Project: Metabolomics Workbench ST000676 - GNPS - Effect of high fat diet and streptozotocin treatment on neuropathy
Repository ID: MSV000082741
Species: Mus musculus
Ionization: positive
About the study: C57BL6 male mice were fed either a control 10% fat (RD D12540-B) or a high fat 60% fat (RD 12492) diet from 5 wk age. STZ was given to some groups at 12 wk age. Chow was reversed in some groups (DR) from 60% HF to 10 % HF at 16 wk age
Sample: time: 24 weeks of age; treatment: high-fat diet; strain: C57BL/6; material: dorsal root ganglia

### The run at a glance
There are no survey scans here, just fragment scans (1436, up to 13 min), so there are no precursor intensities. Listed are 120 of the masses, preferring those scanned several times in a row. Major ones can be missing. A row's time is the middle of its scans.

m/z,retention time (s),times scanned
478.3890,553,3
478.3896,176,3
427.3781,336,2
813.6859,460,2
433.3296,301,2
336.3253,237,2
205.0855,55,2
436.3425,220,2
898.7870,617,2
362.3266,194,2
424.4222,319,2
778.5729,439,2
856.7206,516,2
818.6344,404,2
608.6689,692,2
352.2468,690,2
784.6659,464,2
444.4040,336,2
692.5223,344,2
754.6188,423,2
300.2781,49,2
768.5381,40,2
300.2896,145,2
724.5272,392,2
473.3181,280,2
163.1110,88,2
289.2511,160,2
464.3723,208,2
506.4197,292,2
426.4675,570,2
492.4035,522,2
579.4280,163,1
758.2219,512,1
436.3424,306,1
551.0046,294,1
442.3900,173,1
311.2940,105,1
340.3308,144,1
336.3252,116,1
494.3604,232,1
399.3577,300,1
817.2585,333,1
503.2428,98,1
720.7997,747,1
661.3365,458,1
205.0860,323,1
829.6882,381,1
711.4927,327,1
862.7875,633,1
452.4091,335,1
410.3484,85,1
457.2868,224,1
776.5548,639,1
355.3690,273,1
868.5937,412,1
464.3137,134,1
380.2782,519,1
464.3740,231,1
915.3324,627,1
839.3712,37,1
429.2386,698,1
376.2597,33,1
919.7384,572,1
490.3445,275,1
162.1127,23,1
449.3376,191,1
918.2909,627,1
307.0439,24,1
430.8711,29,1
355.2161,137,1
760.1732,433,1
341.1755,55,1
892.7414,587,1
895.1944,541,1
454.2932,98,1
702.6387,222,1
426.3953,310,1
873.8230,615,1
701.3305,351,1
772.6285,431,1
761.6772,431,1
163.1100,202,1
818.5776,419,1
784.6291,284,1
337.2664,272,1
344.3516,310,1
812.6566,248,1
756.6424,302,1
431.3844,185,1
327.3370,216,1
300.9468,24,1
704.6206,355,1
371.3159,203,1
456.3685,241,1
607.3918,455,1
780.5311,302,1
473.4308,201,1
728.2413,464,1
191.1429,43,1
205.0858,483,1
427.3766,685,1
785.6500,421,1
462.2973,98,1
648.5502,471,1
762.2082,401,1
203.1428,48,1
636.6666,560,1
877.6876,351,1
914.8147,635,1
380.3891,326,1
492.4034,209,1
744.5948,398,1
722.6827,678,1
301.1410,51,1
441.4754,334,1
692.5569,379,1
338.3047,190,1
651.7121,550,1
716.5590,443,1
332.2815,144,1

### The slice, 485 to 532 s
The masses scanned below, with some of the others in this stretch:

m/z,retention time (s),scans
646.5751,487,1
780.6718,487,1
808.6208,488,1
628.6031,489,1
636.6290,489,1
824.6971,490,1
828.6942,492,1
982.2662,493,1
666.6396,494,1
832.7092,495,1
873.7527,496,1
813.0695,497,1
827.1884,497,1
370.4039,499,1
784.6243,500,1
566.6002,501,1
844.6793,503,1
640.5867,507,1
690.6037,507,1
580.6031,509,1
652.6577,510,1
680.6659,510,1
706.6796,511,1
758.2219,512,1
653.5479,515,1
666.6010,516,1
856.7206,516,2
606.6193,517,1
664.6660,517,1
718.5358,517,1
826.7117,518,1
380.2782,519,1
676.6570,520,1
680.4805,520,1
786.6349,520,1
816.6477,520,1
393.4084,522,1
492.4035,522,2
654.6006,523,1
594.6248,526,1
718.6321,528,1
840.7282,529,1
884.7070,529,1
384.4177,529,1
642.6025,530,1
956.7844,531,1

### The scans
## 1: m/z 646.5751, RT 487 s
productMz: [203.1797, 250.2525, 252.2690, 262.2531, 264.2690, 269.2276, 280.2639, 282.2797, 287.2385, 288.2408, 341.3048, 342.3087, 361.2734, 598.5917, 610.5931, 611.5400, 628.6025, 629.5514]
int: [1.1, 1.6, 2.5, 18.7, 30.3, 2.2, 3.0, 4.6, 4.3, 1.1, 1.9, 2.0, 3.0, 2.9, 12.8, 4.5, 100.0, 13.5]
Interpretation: The ion is C41H76NO4+. Much of the strong signal is not assigned to this ion.

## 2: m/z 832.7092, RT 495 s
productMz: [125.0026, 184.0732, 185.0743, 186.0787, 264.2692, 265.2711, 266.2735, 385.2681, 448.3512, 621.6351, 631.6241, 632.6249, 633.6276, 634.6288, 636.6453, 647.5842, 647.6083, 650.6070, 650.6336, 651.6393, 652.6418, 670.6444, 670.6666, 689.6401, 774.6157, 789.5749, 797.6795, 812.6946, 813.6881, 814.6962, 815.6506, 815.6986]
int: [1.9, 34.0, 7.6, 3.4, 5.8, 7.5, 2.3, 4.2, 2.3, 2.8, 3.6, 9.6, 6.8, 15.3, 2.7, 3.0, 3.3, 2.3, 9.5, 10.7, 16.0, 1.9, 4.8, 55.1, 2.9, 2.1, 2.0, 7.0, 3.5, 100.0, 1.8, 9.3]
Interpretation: Precursor loses H2O to 814.6962, C6H12O6 to 652.6418.

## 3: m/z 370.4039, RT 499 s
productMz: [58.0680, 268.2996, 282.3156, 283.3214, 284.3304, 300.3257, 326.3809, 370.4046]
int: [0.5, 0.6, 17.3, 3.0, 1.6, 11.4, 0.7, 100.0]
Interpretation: Assigned product ions: 300.3257 C19H42NO+, 284.3304 C19H42N+, 282.3156 C19H40N+. The ion is C24H52NO+. (p = 0.99) Likely class: Organonitrogen compounds.

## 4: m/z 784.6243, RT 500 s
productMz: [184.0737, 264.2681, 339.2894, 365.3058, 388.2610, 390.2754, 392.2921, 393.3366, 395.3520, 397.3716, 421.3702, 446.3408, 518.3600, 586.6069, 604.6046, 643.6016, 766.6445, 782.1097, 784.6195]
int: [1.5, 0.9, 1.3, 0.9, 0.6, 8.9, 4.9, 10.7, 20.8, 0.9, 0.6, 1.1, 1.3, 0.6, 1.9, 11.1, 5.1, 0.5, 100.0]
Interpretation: The ion is C45H87NO7P+. (p = 0.99) Likely class: Glycerophospholipids.

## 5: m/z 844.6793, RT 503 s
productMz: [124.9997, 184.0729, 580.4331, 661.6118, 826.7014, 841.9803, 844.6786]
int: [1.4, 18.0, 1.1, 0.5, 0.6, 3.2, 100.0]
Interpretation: Assigned ions: 184.0729 C5H15NO4P+, 124.9997 C2H6O4P+. Level 3: PC 40:1 | C48H94NO8P | [M+H]+.

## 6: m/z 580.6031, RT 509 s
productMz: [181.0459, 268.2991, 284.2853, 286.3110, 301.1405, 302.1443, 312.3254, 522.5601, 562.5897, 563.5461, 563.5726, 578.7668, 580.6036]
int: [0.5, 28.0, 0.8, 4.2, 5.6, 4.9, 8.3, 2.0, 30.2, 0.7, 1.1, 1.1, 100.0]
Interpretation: Peaks explained: 562.5897 C38H76NO+, 268.2991 C18H38N+. Likely formula C38H77NO2 ([M+H]+, ion C38H78NO2+). (p = 0.99).
Structure candidates for C38H77NO2 [M+H]+, most likely first:
N-[(2S,3R)-3-hydroxyoctadecan-2-yl]icosanamide, CCCCCCCCCCCCCCCCCCCC(=O)NC(C)C(O)CCCCCCCCCCCCCCC 29%
N-(1-hydroxyoctadecan-2-yl)icosanamide, CCCCCCCCCCCCCCCCCCCC(=O)NC(CO)CCCCCCCCCCCCCCCC 10%
other 61%

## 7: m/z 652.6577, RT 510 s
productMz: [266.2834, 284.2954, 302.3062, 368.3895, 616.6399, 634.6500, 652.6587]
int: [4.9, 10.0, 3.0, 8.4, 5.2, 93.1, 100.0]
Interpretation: Cer 42:0;O2, C42H85NO3, [M+H]+ (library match). (ceramide)

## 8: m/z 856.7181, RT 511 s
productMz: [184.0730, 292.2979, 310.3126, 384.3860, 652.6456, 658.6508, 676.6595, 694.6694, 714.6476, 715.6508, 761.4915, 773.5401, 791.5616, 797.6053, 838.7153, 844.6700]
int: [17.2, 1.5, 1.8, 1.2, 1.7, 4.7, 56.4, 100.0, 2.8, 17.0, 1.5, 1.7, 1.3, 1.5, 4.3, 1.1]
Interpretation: Assigned product ions: 838.7153 C50H96NO8+, 694.6694 C44H88NO4+, 676.6595 C44H86NO3+, 658.6508 C44H84NO2+. [M+H-H2O]+ of HexCer 44:0;O4, C50H99NO10. (p = 0.98)

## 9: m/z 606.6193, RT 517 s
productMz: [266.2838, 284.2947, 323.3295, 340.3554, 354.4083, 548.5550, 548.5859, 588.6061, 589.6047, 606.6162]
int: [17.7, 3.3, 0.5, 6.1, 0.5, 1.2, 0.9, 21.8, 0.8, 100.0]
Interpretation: Fragment formulas: 588.6061 C40H78NO+, 340.3554 C22H46NO+, 284.2947 C18H38NO+, 266.2838 C18H36N+. The ion is C40H80NO2+. (p = 1.00) Likely class: Sphingolipids.

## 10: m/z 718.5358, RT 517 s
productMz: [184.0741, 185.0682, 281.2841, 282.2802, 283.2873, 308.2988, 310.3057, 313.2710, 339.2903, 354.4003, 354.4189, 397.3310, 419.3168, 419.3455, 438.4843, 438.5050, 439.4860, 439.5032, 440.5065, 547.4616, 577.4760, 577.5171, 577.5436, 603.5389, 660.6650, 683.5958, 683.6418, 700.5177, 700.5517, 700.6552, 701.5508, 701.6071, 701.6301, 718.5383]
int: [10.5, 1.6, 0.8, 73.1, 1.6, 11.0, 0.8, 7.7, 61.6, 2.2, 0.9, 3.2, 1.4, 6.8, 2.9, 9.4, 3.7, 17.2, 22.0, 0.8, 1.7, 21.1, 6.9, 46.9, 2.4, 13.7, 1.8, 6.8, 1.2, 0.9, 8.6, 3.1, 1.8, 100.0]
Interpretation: Peaks explained: 577.5171 C37H69O4+, 438.5050 C30H64N+, 339.2903 C21H39O3+, 282.2802 C18H36NO+. The ion is C39H77NO8P+. (p = 0.97) Likely class: Glycerophospholipids.

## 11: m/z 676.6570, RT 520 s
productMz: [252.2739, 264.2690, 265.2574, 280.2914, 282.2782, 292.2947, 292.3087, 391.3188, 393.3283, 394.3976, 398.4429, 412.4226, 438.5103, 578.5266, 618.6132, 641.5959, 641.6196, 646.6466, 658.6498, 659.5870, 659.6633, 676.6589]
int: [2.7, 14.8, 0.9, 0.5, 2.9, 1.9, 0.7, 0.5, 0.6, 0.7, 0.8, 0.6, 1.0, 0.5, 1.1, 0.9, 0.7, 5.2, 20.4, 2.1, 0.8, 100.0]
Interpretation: Peaks explained: 658.6498 C44H84NO2+, 646.6466 C43H84NO2+, 618.6132 C41H80NO2+, 282.2782 C18H36NO+, 264.2690 C18H34N+. [M+H]+ of Cer 18:1;O2/26:1, C44H85NO3 (rule-based lipid annotation). Double-bond positions are not determined.

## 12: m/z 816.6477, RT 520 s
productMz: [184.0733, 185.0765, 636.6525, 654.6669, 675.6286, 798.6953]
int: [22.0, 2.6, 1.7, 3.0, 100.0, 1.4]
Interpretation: Peaks explained: 675.6286 C44H83O4+, 184.0733 C5H15NO4P+. Level 4: C46H91NO8P+.

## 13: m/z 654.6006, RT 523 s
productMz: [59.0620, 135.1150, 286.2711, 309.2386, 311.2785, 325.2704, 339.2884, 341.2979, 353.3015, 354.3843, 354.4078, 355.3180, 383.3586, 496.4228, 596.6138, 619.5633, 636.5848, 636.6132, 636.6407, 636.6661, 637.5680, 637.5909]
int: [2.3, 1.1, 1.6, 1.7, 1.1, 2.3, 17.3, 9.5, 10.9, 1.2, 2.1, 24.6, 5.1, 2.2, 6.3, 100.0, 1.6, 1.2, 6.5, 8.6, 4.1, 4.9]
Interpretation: Assigned product ions: 619.5633 C40H75O4+, 355.3180 C22H43O3+, 339.2884 C21H39O3+. [M+NH4]+ of DG 37:1, C40H76O5 (rule-based lipid annotation).

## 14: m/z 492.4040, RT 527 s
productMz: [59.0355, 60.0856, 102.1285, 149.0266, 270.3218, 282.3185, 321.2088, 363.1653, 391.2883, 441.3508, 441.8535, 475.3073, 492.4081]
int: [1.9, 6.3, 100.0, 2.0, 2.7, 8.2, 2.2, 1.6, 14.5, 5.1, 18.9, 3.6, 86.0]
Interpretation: Best ion formula, uncertain: C30H54NO4+. This scan alone may not settle the call. (p = 0.79)

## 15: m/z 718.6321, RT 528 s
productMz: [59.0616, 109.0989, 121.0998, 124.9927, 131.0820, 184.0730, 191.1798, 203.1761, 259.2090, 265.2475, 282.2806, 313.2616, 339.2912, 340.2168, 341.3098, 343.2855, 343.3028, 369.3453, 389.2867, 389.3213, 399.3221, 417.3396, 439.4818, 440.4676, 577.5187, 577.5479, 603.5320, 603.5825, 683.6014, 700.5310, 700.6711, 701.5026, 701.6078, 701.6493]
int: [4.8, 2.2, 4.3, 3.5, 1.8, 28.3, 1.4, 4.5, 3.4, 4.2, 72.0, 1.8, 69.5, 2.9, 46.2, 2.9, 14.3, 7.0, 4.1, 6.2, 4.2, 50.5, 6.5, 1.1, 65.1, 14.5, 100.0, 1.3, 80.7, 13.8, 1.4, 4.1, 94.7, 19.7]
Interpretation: Fragment formulas: 701.6078 C45H81O5+, 683.6014 C45H79O4+, 603.5320 C39H71O4+, 282.2806 C18H36NO+. The ion is C45H84NO5+. (p = 0.99) Likely class: Glycerolipids.

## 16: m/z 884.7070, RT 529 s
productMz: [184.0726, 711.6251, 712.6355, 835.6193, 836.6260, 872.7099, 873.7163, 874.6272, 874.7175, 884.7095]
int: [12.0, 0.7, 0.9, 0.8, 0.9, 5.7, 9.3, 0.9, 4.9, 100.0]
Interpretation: Assigned ions: 712.6355 C43H87NO4P+, 184.0726 C5H15NO4P+. Level 4: C51H99NO8P+.

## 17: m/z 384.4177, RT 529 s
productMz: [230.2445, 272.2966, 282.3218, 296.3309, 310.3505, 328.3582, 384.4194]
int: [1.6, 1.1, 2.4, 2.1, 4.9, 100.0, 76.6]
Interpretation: The ion is C25H54NO+. (p = 0.94)

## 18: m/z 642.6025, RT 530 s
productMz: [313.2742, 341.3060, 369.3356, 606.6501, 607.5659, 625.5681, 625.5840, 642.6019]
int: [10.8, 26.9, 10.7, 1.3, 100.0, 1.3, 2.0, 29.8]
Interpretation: Assigned ions: 607.5659 C39H75O4+, 341.3060 C21H41O3+, 313.2742 C19H37O3+. DG 36:0, C39H76O5, [M+NH4]+; diacylglycerol by its class-specific fragments.

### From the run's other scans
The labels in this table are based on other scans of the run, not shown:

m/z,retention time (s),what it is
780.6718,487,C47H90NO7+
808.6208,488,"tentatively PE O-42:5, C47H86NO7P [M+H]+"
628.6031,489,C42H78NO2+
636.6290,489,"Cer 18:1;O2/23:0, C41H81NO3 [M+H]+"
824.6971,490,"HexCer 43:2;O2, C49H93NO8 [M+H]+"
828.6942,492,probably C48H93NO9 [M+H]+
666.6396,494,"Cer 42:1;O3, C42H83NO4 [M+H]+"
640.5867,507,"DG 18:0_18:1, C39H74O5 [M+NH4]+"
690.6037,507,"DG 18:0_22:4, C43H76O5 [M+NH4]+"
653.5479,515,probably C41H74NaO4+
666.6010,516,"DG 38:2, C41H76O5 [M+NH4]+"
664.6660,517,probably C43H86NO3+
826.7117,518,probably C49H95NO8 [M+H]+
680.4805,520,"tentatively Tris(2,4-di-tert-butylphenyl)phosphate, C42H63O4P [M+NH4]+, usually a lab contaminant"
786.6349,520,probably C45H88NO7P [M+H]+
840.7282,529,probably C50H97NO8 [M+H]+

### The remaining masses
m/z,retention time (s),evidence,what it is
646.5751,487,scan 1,probably C41H76NO4+ (the spectrum may be mixed)
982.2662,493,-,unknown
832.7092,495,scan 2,unknown
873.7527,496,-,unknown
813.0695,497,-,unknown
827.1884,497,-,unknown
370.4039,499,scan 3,C24H52NO+
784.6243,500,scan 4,C45H87NO7P+
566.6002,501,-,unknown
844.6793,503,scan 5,"PC 40:1, C48H94NO8P [M+H]+"
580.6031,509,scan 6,probably C38H77NO2 [M+H]+
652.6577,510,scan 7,"putatively Cer 42:0;O2, C42H85NO3 [M+H]+"
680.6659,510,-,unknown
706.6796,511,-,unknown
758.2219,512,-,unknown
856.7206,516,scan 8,"HexCer 44:0;O4, C50H99NO10 [M+H-H2O]+"
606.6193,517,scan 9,C40H80NO2+
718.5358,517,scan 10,C39H77NO8P+
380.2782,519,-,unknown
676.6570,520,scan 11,"Cer 18:1;O2/26:1, C44H85NO3 [M+H]+"
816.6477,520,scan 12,C46H91NO8P+
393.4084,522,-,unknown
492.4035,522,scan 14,tentatively C30H54NO4+
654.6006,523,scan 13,"DG 37:1, C40H76O5 [M+NH4]+"
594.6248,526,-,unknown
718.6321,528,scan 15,C45H84NO5+
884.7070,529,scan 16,C51H99NO8P+
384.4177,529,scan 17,C25H54NO+
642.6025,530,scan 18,"DG 36:0, C39H76O5 [M+NH4]+"
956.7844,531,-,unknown